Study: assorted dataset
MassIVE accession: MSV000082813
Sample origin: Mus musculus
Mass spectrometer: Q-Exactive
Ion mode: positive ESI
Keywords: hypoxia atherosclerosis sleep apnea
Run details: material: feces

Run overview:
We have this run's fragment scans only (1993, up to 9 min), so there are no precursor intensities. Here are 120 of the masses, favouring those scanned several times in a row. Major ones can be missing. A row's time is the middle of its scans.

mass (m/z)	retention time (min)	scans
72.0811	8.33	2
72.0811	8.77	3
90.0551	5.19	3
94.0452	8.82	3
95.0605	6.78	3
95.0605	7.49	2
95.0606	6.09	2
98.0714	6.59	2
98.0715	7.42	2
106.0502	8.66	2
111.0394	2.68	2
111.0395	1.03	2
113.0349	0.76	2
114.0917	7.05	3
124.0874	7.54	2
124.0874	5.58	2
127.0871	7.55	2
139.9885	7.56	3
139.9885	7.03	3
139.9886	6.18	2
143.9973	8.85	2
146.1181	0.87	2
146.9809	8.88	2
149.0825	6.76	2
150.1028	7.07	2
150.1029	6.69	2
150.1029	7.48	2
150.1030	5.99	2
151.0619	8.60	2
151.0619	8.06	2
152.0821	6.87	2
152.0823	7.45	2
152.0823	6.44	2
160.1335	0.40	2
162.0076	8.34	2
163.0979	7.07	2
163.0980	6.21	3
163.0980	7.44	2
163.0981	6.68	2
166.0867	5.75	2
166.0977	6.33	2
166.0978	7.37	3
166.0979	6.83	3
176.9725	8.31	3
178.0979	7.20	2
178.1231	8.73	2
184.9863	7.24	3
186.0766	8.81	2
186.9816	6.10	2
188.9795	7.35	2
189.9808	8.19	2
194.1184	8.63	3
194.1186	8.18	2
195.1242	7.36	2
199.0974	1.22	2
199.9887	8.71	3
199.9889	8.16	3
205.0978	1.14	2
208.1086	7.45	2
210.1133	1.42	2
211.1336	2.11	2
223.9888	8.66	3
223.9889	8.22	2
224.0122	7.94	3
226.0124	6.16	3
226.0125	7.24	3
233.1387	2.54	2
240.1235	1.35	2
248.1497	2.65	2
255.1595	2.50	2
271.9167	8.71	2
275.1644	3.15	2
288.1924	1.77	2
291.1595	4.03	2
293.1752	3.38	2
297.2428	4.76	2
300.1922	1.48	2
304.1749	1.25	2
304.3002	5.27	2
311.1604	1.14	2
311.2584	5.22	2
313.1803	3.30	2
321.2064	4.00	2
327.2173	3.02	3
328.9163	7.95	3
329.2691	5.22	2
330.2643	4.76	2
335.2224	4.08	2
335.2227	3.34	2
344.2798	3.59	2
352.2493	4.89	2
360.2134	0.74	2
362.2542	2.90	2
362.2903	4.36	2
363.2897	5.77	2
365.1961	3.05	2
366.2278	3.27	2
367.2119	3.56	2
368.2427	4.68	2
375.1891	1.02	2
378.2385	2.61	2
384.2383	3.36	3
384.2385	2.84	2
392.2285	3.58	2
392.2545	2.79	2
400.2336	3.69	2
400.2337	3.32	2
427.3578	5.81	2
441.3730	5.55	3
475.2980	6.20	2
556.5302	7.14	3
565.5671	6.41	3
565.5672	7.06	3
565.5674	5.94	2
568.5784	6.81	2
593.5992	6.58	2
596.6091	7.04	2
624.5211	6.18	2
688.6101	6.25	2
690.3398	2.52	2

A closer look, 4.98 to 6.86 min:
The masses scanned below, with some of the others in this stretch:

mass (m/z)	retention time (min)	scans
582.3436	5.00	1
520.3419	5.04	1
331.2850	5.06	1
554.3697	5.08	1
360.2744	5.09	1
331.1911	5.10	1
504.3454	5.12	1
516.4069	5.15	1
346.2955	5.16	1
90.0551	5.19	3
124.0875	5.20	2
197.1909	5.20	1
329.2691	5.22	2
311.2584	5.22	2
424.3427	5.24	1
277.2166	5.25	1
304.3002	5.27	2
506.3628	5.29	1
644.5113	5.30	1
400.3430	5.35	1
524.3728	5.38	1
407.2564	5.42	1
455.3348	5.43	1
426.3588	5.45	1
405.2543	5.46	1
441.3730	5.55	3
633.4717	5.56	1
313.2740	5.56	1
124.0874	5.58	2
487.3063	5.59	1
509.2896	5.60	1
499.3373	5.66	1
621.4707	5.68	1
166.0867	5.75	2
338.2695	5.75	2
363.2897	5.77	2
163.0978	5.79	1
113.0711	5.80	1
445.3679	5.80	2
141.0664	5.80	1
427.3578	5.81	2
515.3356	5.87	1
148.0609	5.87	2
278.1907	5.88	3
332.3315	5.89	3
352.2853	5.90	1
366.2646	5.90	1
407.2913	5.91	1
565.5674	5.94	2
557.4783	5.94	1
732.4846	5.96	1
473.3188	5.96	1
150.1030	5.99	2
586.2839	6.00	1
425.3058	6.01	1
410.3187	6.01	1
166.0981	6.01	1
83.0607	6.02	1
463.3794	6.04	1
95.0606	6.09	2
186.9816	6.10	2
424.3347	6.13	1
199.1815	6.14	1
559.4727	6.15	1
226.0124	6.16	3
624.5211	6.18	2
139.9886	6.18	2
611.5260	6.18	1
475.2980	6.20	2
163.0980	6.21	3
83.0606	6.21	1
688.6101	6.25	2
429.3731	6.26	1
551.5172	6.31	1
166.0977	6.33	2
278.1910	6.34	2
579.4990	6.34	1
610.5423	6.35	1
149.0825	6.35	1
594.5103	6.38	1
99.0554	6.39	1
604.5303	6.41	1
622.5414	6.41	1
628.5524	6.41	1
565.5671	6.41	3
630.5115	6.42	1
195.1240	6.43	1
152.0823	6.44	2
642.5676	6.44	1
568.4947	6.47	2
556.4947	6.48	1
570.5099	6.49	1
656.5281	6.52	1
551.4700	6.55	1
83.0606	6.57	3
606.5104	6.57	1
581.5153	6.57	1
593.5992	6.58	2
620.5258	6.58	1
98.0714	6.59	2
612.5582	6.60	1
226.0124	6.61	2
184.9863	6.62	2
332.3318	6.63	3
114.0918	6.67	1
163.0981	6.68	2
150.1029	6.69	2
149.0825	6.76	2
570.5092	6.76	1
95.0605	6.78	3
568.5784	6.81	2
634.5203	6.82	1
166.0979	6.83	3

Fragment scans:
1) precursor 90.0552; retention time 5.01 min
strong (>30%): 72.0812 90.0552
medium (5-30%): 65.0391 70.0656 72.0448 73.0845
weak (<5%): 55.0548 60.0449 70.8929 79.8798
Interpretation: Likely formula C3H7NO2 ([M+H]+, ion C3H8NO2+).

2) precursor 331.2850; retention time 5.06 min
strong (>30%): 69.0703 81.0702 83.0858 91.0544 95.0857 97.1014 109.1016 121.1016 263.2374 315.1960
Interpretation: Likely formula C19H38O4 ([M+H]+, ion C19H39O4+). (p = 0.97). Class: Fatty Acyls.
Possible structures for C19H38O4 [M+H]+ (probability): methyl 9,18-dihydroxyoctadecanoate, COC(=O)CCCCCCCC(O)CCCCCCCCCO, p=0.18; methyl 10,18-dihydroxyoctadecanoate, COC(=O)CCCCCCCCC(O)CCCCCCCCO, p=0.16; methyl 9,10-dihydroxyoctadecanoate, CCCCCCCCC(O)C(O)CCCCCCCC(=O)OC, p=0.04; something else, p=0.62
Peak assignments: 69.0703 C5H9+; 81.0702 C6H9+; 83.0858 C6H11+; 91.0544 C7H7+; 95.0857 C7H11+; 97.1014 C7H13+; 109.1016 C8H13+; 263.2374 C18H31O+

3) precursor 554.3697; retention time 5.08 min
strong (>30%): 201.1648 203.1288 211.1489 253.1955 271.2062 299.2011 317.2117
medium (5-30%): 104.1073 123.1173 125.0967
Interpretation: Tentative composition C30H52NO8+. (p = 0.70).
Peak assignments: 123.1173 C9H15+; 125.0967 C8H13O+; 201.1648 C15H21+; 203.1288 C10H19O4+; 211.1489 C16H19+; 253.1955 C19H25+; 271.2062 C19H27O+; 299.2011 C20H27O2+; 317.2117 C20H29O3+

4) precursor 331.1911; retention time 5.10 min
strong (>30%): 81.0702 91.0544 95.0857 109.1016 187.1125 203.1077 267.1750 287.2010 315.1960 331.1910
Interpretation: The ion is C20H27O4+. (p = 0.99).
Peak assignments: 81.0702 C6H9+; 91.0544 C7H7+; 95.0857 C7H11+; 109.1016 C8H13+; 187.1125 C13H15O+; 203.1077 C13H15O2+; 267.1750 C19H23O+ (CH2O2 + H2O lost); 287.2010 C19H27O2+ (CO2 lost); 331.1910 C20H27O4+ precursor

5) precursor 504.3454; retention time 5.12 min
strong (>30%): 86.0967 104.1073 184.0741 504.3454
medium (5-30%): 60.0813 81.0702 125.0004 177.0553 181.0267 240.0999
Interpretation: Likely formula C26H50NO6P ([M+H]+, ion C26H51NO6P+). (p = 0.90). Class: Glycerophospholipids.
Peak assignments: 60.0813 C3H10N+; 81.0702 C6H9+; 86.0967 C5H12N+; 104.1073 C5H14NO+; 125.0004 C2H6O4P+; 177.0553 C10H9O3+; 181.0267 C5H10O5P+; 184.0741 C5H15NO4P+; 240.0999 C8H19NO5P+; 504.3454 C26H51NO6P+ precursor

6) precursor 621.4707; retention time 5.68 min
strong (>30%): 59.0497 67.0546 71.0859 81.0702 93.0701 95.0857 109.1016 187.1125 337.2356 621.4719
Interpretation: Tentative composition C35H66NaO7+.
Peak assignments: 59.0497 C3H7O+; 67.0546 C5H7+; 71.0859 C5H11+; 81.0702 C6H9+; 93.0701 C7H9+; 95.0857 C7H11+; 109.1016 C8H13+; 187.1125 C13H15O+; 337.2356 C18H34NaO4+; 621.4719 C35H66NaO7+ precursor

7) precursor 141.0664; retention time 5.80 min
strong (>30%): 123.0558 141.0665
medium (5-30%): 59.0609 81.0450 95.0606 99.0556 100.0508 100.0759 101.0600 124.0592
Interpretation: [M+H]+ of C6H8N2O2; a weak lead is imidazole propionate, O=C(O)CCc1c[nH]cn1 or something close to it. (p = 0.52).
Possible structures for C6H8N2O2 [M+H]+ (probability): imidazole propionate, O=C(O)CCc1c[nH]cn1, p=0.43; 2-(1,2-dihydropyrazin-2-yl)acetic acid, O=C(O)CC1C=NC=CN1, p=0.05; something else, p=0.52
Peak assignments: 59.0609 C2H7N2+ (C4H2O2 lost); 81.0450 C4H5N2+ (C2H4O2 lost); 95.0606 C5H7N2+ (CH2O2 lost); 99.0556 C4H7N2O+ (C2H2O lost); 101.0600 C5H9O2+ (CN2 lost); 123.0558 C6H7N2O+ (H2O lost); 141.0665 C6H9N2O2+ precursor

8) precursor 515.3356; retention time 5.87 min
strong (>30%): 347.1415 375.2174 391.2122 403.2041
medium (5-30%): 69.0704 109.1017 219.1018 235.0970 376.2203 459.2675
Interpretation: Low-mass fragments fit 109.1017 C8H13+, 69.0704 C5H9+.

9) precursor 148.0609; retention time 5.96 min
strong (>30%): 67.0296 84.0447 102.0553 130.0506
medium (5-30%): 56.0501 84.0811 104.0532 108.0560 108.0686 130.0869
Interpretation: glutamic acid, NC(CCC(=O)O)C(=O)O; C5H9NO4, [M+H]+. No standard was run. (p = 0.93). Class: Carboxylic acids and derivatives.
Possible structures for C5H9NO4 [M+H]+ (probability): glutamic acid, NC(CCC(=O)O)C(=O)O, p=0.93; something else, p=0.07
Peak assignments: 56.0501 C3H6N+ (C2H4O4 lost); 84.0447 C4H6NO+ (CH2O2 + H2O lost); 102.0553 C4H8NO2+ (CH2O2 lost); 130.0506 C5H8NO3+ (H2O lost)

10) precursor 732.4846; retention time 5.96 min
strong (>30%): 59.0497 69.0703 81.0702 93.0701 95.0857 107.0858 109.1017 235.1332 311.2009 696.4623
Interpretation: Ranked ion formulas (unconfirmed): C45H66NO7+, score 0.70. Top candidate: [M+H]+ of C45H65NO7. Assuming C45H66NO7+: peaks explained: 696.4623 C45H62NO5+, 311.2009 C21H27O2+, 235.1332 C14H19O3+, 109.1017 C8H13+, 107.0858 C8H11+, 95.0857 C7H11+, 93.0701 C7H9+, 81.0702 C6H9+, 69.0703 C5H9+, 59.0497 C3H7O+.

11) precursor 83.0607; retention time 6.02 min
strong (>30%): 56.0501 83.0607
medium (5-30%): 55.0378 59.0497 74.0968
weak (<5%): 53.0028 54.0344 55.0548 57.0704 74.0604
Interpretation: Likely formula C4H6N2 ([M+H]+, ion C4H7N2+). (p = 0.98).
Possible structures for C4H6N2 [M+H]+ (probability): 1-Methylimidazole, Cn1ccnc1, p=0.36; 4-methylimidazole, Cc1cnc[nH]1, p=0.07; something else, p=0.57
Peak assignments: 54.0344 C3H4N+ (CH3N lost); 56.0501 C3H6N+ (HCN lost); 83.0607 C4H7N2+ precursor

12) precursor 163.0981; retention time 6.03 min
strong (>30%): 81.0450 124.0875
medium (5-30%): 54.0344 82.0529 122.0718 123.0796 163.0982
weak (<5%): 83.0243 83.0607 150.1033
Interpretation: The ion is C8H11N4+. (p = 0.94).
Peak assignments: 54.0344 C3H4N+; 81.0450 C4H5N2+ (C4H6N2 lost); 122.0718 C6H8N3+ (C2H3N lost); 123.0796 C6H9N3+•; 124.0875 C6H10N3+ (C2HN lost); 163.0982 C8H11N4+ precursor

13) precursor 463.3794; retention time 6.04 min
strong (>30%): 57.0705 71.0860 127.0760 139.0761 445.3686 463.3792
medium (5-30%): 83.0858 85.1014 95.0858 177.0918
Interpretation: The ion is C29H51O4+. (p = 0.99).
Peak assignments: 57.0705 C4H9+; 71.0860 C5H11+; 83.0858 C6H11+; 85.1014 C6H13+; 95.0858 C7H11+; 127.0760 C7H11O2+; 139.0761 C8H11O2+; 177.0918 C11H13O2+; 445.3686 C29H49O3+ (H2O lost); 463.3792 C29H51O4+ precursor

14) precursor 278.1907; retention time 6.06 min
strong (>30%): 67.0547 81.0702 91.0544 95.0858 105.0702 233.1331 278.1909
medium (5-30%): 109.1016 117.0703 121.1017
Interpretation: The ion is C20H24N+. (p = 1.00). Class: Dibenzocycloheptenes.
Peak assignments: 67.0547 C5H7+; 81.0702 C6H9+; 91.0544 C7H7+; 95.0858 C7H11+; 105.0702 C8H9+; 109.1016 C8H13+; 117.0703 C9H9+; 233.1331 C18H17+ (C2H7N lost); 278.1909 C20H24N+ precursor

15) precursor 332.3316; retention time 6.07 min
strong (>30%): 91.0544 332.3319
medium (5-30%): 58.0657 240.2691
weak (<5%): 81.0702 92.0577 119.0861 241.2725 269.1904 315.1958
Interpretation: The ion is C23H42N+. (p = 1.00). Class: Benzene and substituted derivatives.
Peak assignments: 58.0657 C3H8N+; 91.0544 C7H7+; 119.0861 C9H11+; 240.2691 C16H34N+ (C7H8 lost); 332.3319 C23H42N+ precursor

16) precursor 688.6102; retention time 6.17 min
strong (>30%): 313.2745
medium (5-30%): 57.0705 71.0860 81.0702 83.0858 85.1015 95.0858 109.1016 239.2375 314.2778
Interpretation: Likely formula C40H78O7 ([M+NH4]+, ion C40H82NO7+). (p = 0.91). Class: Glycerolipids.
Possible structures for C40H78O7 [M+NH4]+ (probability): CCCCCCCCCCCCCCCCCC(=O)OCC(O)COCC(O)COC(=O)CCCCCCCCCCCCCCC (in silico), p=0.06; CCCCCCCCCCCCCCCCCC(=O)OCC(COC(=O)CCCCCCCCCCCCCCC)OCC(O)CO, p=0.04; CCCCCCCCCCCCCCCCCC(=O)OCC(CO)OC(CO)COC(=O)CCCCCCCCCCCCCCC, p=0.04; something else, p=0.86
Peak assignments: 57.0705 C4H9+; 71.0860 C5H11+; 81.0702 C6H9+; 83.0858 C6H11+; 85.1015 C6H13+; 95.0858 C7H11+; 109.1016 C8H13+; 239.2375 C16H31O+; 313.2745 C19H37O3+

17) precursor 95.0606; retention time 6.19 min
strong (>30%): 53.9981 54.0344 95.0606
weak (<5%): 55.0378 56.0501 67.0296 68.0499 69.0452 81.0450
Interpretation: The ion is C5H7N2+. (p = 1.00).
Peak assignments: 54.0344 C3H4N+ (C2H3N lost); 56.0501 C3H6N+ (C2HN lost); 69.0452 C3H5N2+ (C2H2 lost); 95.0606 C5H7N2+ precursor

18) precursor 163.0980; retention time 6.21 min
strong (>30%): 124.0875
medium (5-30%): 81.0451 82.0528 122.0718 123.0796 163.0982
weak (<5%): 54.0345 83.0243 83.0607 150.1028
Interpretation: The ion is C8H11N4+. (p = 0.94).
Peak assignments: 54.0345 C3H4N+; 81.0451 C4H5N2+ (C4H6N2 lost); 122.0718 C6H8N3+ (C2H3N lost); 123.0796 C6H9N3+•; 124.0875 C6H10N3+ (C2HN lost); 163.0982 C8H11N4+ precursor

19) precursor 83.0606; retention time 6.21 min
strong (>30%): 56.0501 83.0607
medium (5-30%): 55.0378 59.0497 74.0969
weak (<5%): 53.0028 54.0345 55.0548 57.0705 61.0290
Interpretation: Likely formula C4H6N2 ([M+H]+, ion C4H7N2+). (p = 0.98).
Possible structures for C4H6N2 [M+H]+ (probability): 1-Methylimidazole, Cn1ccnc1, p=0.36; 4-methylimidazole, Cc1cnc[nH]1, p=0.07; something else, p=0.57
Peak assignments: 54.0345 C3H4N+ (CH3N lost); 56.0501 C3H6N+ (HCN lost); 83.0607 C4H7N2+ precursor

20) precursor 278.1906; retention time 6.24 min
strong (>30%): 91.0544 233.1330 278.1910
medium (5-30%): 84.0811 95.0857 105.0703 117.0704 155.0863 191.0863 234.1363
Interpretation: Formula C20H23N, ion [M+H]+. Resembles Amitriptyline (CN(C)CCC=C1c2ccccc2CCc2ccccc21) but not peak for peak; possibly an isomer. Class: Dibenzocycloheptenes.
Peak assignments: 84.0811 C5H10N+; 91.0544 C7H7+; 105.0703 C8H9+; 117.0704 C9H9+; 155.0863 C12H11+; 191.0863 C15H11+ (C5H13N lost); 233.1330 C18H17+ (C2H7N lost); 278.1910 C20H24N+ precursor

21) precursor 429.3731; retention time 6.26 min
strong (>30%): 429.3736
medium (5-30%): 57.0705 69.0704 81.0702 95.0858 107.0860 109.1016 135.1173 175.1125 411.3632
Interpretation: Level 3: related to the [M+H-H2O]+ ion of cholestan-6-oxo-3,5-diol (LMST01010126), CC(C)CCCC(C)C1CCC2C3CC(=O)C4(O)CC(O)CCC4(C)C3CCC12C, with +C2H4 (+28.0313 Da). That gives C29H49O2+. The formula is firmer than the structure.
Peak assignments: 57.0705 C4H9+; 69.0704 C5H9+; 81.0702 C6H9+; 95.0858 C7H11+; 107.0860 C8H11+; 109.1016 C8H13+; 135.1173 C10H15+; 175.1125 C12H15O+; 411.3632 C29H47O+ (H2O lost); 429.3736 C29H49O2+ precursor

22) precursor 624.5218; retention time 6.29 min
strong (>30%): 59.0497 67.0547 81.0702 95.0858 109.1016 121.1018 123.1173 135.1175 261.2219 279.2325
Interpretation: The ion is C37H70NO6+. (p = 0.92).
Peak assignments: 59.0497 C3H7O+; 67.0547 C5H7+; 81.0702 C6H9+; 95.0858 C7H11+; 109.1016 C8H13+; 123.1173 C9H15+; 135.1175 C10H15+; 261.2219 C18H29O+; 279.2325 C18H31O2+

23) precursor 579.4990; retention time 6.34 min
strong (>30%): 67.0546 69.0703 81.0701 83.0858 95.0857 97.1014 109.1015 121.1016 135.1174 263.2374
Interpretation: Precursor ion composition C36H67O5+; no structure assigned.
Peak assignments: 67.0546 C5H7+; 69.0703 C5H9+; 81.0701 C6H9+; 83.0858 C6H11+; 95.0857 C7H11+; 97.1014 C7H13+; 109.1015 C8H13+; 135.1174 C10H15+; 263.2374 C18H31O+

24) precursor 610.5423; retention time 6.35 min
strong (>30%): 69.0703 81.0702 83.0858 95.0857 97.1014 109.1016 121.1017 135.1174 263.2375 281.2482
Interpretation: The ion is C37H72NO5+. This ion alone may not settle the call. (p = 0.91).
Peak assignments: 69.0703 C5H9+; 81.0702 C6H9+; 83.0858 C6H11+; 95.0857 C7H11+; 97.1014 C7H13+; 109.1016 C8H13+; 135.1174 C10H15+; 263.2375 C18H31O+; 281.2482 C18H33O2+

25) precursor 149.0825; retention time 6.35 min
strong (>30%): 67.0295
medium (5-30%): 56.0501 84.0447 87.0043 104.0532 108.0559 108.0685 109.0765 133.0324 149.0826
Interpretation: The ion is C7H9N4+. (p = 0.99).
Possible structures for C7H8N4 [M+H]+ (probability): (2,6-dimethylpyrimidin-4-yl)cyanamide, Cc1cc(NC#N)nc(C)n1, p=0.08; Cc1nc(C)nc(CC#N)n1 (in silico), p=0.03; something else, p=0.89
Peak assignments: 56.0501 C3H6N+ (C4H3N3 lost); 67.0295 C3H3N2+ (C4H6N2 lost); 108.0559 C5H6N3+ (C2H3N lost); 109.0765 C6H9N2+ (CN2 lost); 149.0826 C7H9N4+ precursor

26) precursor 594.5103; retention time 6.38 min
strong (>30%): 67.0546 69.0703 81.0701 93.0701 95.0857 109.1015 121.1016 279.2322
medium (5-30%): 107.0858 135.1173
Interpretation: Tentative composition C36H68NO5+. (p = 0.88).
Peak assignments: 67.0546 C5H7+; 69.0703 C5H9+; 81.0701 C6H9+; 93.0701 C7H9+; 95.0857 C7H11+; 107.0858 C8H11+; 109.1015 C8H13+; 135.1173 C10H15+; 279.2322 C18H31O2+

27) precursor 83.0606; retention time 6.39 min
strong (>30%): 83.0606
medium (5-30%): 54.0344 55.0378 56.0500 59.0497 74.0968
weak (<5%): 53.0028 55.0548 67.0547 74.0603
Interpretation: Likely formula C4H6N2 ([M+H]+, ion C4H7N2+). (p = 0.97).
Possible structures for C4H6N2 [M+H]+ (probability): 1-Methylimidazole, Cn1ccnc1, p=0.36; 4-methylimidazole, Cc1cnc[nH]1, p=0.07; something else, p=0.57
Peak assignments: 54.0344 C3H4N+ (CH3N lost); 56.0500 C3H6N+ (HCN lost); 83.0606 C4H7N2+ precursor

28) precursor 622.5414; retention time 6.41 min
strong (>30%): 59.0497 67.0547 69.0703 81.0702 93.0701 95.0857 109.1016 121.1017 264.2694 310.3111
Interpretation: Ranked ion formulas (unconfirmed): C38H72NO5+, score 0.90. Assuming C38H72NO5+: fragment formulas: 310.3111 C20H40NO+, 264.2694 C18H34N+, 109.1016 C8H13+, 95.0857 C7H11+, 93.0701 C7H9+, 81.0702 C6H9+, 69.0703 C5H9+, 67.0547 C5H7+, 59.0497 C3H7O+.

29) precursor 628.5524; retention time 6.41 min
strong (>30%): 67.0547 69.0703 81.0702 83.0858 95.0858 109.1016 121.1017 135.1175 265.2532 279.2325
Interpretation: Likely formula C37H70O6 ([M+NH4]+, ion C37H74NO6+). (p = 0.99). Class: Fatty Acyls.
Peak assignments: 67.0547 C5H7+; 69.0703 C5H9+; 81.0702 C6H9+; 83.0858 C6H11+; 95.0858 C7H11+; 109.1016 C8H13+; 135.1175 C10H15+; 265.2532 C18H33O+; 279.2325 C18H31O2+

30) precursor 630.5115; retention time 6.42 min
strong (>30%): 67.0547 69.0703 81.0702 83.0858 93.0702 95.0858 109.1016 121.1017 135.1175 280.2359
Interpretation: Ranked ion formulas (unconfirmed): C39H68NO5+, score 0.64. Top candidate: [M+NH4]+ of C39H64O5. Assuming C39H68NO5+: assigned ions: 135.1175 C10H15+, 109.1016 C8H13+, 95.0858 C7H11+, 93.0702 C7H9+, 83.0858 C6H11+, 81.0702 C6H9+, 69.0703 C5H9+, 67.0547 C5H7+.

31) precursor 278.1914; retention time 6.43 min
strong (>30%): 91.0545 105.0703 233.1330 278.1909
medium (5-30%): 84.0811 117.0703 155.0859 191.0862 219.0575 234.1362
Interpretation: C20H23N, [M+H]+: Amitriptyline or an isomer (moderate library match). CN(C)CCC=C1c2ccccc2CCc2ccccc21. (Benzenoids > Dibenzocycloheptenes).
Peak assignments: 84.0811 C5H10N+; 91.0545 C7H7+; 105.0703 C8H9+; 117.0703 C9H9+; 155.0859 C12H11+; 191.0862 C15H11+ (C5H13N lost); 233.1330 C18H17+ (C2H7N lost); 278.1909 C20H24N+ precursor

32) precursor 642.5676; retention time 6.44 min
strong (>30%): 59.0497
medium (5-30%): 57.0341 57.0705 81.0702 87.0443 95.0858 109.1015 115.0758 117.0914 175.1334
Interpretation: Tentative composition C38H76NO6+. This ion alone may not settle the call. (p = 0.61).
Peak assignments: 57.0341 C3H5O+; 57.0705 C4H9+; 59.0497 C3H7O+; 81.0702 C6H9+; 87.0443 C4H7O2+; 95.0858 C7H11+; 109.1015 C8H13+; 115.0758 C6H11O2+; 117.0914 C6H13O2+; 175.1334 C9H19O3+

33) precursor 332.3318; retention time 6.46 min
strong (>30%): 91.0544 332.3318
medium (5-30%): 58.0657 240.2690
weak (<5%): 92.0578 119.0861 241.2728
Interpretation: The ion is C23H42N+. (p = 1.00). Class: Benzene and substituted derivatives.
Peak assignments: 58.0657 C3H8N+; 91.0544 C7H7+; 119.0861 C9H11+; 240.2690 C16H34N+ (C7H8 lost); 332.3318 C23H42N+ precursor

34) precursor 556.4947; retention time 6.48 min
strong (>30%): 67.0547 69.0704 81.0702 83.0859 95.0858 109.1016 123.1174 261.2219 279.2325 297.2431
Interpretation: Likely formula C33H62O5 ([M+NH4]+, ion C33H66NO5+). (p = 0.76).
Peak assignments: 67.0547 C5H7+; 69.0704 C5H9+; 81.0702 C6H9+; 83.0859 C6H11+; 95.0858 C7H11+; 109.1016 C8H13+; 123.1174 C9H15+; 261.2219 C18H29O+; 279.2325 C18H31O2+; 297.2431 C18H33O3+

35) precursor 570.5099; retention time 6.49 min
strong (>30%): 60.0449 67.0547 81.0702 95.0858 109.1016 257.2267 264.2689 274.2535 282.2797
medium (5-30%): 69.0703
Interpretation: Tentative composition C34H68NO5+. (p = 0.54).
Peak assignments: 67.0547 C5H7+; 69.0703 C5H9+; 81.0702 C6H9+; 95.0858 C7H11+; 109.1016 C8H13+; 257.2267 C19H29+; 264.2689 C18H34N+; 274.2535 C19H32N+; 282.2797 C18H36NO+

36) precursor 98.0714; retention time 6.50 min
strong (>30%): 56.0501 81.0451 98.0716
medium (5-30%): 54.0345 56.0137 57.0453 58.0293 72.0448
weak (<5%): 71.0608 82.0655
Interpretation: The ion is C4H8N3+. (p = 1.00).
Peak assignments: 54.0345 C3H4N+ (CH4N2 lost); 56.0501 C3H6N+ (CH2N2 lost); 57.0453 C2H5N2+ (C2H3N lost); 71.0608 C3H7N2+ (HCN lost); 81.0451 C4H5N2+ (NH3 lost); 98.0716 C4H8N3+ precursor

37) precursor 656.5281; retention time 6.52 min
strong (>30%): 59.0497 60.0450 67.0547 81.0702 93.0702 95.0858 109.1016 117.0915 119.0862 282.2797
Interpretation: Ranked ion formulas (unconfirmed): C41H70NO5+, score 0.31. Low-mass fragments fit 119.0862 C9H11+, 117.0915 C6H13O2+, 109.1016 C8H13+, 95.0858 C7H11+, 93.0702 C7H9+, 81.0702 C6H9+, 67.0547 C5H7+, 60.0450 C2H6NO+, 59.0497 C3H7O+.

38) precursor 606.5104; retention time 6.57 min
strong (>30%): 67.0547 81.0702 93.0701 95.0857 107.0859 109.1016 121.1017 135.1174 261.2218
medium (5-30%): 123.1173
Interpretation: Likely formula C37H64O5 ([M+NH4]+, ion C37H68NO5+). (p = 0.73).
Peak assignments: 67.0547 C5H7+; 81.0702 C6H9+; 93.0701 C7H9+; 95.0857 C7H11+; 107.0859 C8H11+; 109.1016 C8H13+; 123.1173 C9H15+; 135.1174 C10H15+; 261.2218 C18H29O+

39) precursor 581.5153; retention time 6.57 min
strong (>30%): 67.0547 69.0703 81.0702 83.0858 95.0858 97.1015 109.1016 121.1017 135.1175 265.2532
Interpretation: Tentative composition C36H69O5+. (p = 0.68).
Peak assignments: 67.0547 C5H7+; 69.0703 C5H9+; 81.0702 C6H9+; 83.0858 C6H11+; 95.0858 C7H11+; 97.1015 C7H13+; 109.1016 C8H13+; 135.1175 C10H15+; 265.2532 C18H33O+

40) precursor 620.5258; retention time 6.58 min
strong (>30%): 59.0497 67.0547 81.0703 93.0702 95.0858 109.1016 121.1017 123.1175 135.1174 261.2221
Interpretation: Tentative composition C38H70NO5+. (p = 0.78).
Peak assignments: 59.0497 C3H7O+; 67.0547 C5H7+; 81.0703 C6H9+; 93.0702 C7H9+; 95.0858 C7H11+; 109.1016 C8H13+; 123.1175 C9H15+; 135.1174 C10H15+; 261.2221 C18H29O+

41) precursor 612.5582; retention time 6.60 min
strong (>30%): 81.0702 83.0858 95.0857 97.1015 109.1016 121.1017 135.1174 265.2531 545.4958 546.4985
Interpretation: The ion is C37H74NO5+. (p = 0.98).
Peak assignments: 81.0702 C6H9+; 83.0858 C6H11+; 95.0857 C7H11+; 97.1015 C7H13+; 109.1016 C8H13+; 135.1174 C10H15+; 265.2531 C18H33O+; 545.4958 C36H65O3+

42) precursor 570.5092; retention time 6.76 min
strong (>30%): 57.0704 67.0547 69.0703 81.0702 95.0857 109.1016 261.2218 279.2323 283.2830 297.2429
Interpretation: The ion is C34H68NO5+. (p = 0.99). Class: Fatty Acyls.
Peak assignments: 57.0704 C4H9+; 67.0547 C5H7+; 69.0703 C5H9+; 81.0702 C6H9+; 95.0857 C7H11+; 109.1016 C8H13+; 261.2218 C18H29O+; 279.2323 C18H31O2+; 297.2429 C18H33O3+

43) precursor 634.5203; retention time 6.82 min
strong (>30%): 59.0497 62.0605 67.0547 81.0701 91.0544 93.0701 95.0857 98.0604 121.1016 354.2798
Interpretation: Ranked ion formulas (unconfirmed): C42H68NO3+, score 0.86. Assuming C42H68NO3+: fragments: 354.2798 C24H36NO+, 98.0604 C5H8NO+, 95.0857 C7H11+, 93.0701 C7H9+, 91.0544 C7H7+, 81.0701 C6H9+, 67.0547 C5H7+, 62.0605 C2H8NO+, 59.0497 C3H7O+.

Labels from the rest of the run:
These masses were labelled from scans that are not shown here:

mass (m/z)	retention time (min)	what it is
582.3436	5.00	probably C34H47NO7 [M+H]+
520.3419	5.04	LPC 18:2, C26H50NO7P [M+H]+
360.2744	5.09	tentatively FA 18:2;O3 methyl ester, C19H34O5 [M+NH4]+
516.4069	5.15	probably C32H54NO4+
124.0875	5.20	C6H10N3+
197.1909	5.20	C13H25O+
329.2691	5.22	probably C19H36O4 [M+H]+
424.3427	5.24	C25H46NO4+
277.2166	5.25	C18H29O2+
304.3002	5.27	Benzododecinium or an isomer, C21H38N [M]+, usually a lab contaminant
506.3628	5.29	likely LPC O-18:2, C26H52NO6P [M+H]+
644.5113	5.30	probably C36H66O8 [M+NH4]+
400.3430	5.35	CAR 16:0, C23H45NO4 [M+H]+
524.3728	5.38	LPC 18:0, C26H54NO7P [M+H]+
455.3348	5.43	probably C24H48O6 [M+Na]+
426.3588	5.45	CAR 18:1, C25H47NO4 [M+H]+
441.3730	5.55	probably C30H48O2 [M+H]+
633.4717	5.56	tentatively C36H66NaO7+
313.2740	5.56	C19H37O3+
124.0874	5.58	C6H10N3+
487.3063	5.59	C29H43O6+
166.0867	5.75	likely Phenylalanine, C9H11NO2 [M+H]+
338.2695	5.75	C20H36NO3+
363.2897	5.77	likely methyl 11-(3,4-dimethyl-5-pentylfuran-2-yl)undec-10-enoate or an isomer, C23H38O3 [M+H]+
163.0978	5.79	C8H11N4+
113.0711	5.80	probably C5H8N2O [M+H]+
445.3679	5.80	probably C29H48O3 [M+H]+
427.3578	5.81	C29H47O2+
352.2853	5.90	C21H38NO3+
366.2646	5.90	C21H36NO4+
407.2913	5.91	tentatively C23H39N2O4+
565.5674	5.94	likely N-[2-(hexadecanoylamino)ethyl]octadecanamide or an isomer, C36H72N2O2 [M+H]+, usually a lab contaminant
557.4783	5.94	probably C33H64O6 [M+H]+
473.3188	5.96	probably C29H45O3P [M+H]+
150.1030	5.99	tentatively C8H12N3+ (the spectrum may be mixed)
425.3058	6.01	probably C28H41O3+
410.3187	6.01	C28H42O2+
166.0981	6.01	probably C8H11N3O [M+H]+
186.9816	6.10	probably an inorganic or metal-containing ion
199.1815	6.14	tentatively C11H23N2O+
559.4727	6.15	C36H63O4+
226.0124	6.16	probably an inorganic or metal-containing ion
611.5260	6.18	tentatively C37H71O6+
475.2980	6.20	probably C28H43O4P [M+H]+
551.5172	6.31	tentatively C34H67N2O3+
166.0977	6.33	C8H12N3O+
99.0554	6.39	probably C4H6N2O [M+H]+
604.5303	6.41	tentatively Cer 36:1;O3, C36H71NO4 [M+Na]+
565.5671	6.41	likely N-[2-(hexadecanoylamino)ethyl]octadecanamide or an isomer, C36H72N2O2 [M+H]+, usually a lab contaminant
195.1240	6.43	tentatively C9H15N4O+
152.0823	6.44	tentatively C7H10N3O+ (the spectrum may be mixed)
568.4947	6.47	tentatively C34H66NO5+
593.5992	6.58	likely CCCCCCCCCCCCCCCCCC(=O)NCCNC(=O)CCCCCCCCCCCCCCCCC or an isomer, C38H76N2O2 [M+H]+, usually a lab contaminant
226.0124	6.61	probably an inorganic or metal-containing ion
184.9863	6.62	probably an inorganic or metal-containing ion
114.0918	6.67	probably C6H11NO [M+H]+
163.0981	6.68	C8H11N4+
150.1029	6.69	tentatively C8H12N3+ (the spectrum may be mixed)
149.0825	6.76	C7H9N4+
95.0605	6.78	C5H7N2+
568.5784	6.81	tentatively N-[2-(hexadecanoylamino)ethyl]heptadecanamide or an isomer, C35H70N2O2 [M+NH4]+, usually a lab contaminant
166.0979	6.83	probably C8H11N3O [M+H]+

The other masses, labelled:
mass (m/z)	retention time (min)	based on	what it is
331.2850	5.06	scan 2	probably C19H38O4 [M+H]+
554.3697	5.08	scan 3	tentatively C30H52NO8+
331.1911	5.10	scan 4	C20H27O4+
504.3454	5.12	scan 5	probably C26H50NO6P [M+H]+
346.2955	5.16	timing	probably [M+NH4]+ of the molecule that gives 329.2691 (C19H36O4)
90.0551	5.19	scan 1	probably C3H7NO2 [M+H]+
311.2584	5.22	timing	probably [M+H-H2O]+ of the molecule that gives 329.2691 (C19H36O4)
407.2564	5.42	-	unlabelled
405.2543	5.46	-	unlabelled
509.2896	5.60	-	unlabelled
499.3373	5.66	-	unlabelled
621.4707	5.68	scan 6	tentatively C35H66NaO7+
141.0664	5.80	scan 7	tentatively imidazole propionate or an isomer, C6H8N2O2 [M+H]+
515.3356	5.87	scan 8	unlabelled
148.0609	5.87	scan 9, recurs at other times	glutamic acid, C5H9NO4 [M+H]+ (perhaps background, or a peak's tail)
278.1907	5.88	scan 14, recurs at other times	C20H24N+ (perhaps background, or a peak's tail)
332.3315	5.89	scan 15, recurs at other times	C23H42N+ (perhaps background, or a peak's tail)
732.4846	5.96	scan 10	unlabelled
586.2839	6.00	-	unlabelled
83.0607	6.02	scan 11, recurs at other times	probably C4H6N2 [M+H]+ (perhaps background, or a peak's tail)
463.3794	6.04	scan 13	C29H51O4+
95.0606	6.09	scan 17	C5H7N2+
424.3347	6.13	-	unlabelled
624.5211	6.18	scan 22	C37H70NO6+
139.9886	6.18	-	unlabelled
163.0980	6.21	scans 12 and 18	C8H11N4+
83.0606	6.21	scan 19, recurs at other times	probably C4H6N2 [M+H]+ (perhaps background, or a peak's tail)
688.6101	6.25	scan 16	probably C40H78O7 [M+NH4]+
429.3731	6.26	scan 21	C29H49O2+
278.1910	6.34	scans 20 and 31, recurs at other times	tentatively Amitriptyline or an isomer, C20H23N [M+H]+ (perhaps background, or a peak's tail)
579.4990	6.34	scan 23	C36H67O5+
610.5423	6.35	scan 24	probably C37H72NO5+
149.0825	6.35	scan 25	C7H9N4+
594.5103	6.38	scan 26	tentatively C36H68NO5+
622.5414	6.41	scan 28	unlabelled
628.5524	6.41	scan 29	probably C37H70O6 [M+NH4]+
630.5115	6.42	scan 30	unlabelled
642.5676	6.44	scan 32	tentatively C38H76NO6+
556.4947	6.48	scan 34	probably C33H62O5 [M+NH4]+
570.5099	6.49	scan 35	tentatively C34H68NO5+
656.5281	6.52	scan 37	unlabelled
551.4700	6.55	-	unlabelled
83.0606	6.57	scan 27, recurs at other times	probably C4H6N2 [M+H]+ (perhaps background, or a peak's tail)
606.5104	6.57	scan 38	probably C37H64O5 [M+NH4]+
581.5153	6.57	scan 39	tentatively C36H69O5+
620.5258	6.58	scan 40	tentatively C38H70NO5+
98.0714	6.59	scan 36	C4H8N3+
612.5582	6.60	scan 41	C37H74NO5+
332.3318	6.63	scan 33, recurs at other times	C23H42N+ (perhaps background, or a peak's tail)
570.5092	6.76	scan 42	C34H68NO5+
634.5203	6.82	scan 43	unlabelled

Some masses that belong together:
- At 5.22 min, 3 masses probably come from one molecule, C19H36O4: 329.2691 [M+H]+, 346.2955 [M+NH4]+ and 311.2584 [M+H-H2O]+.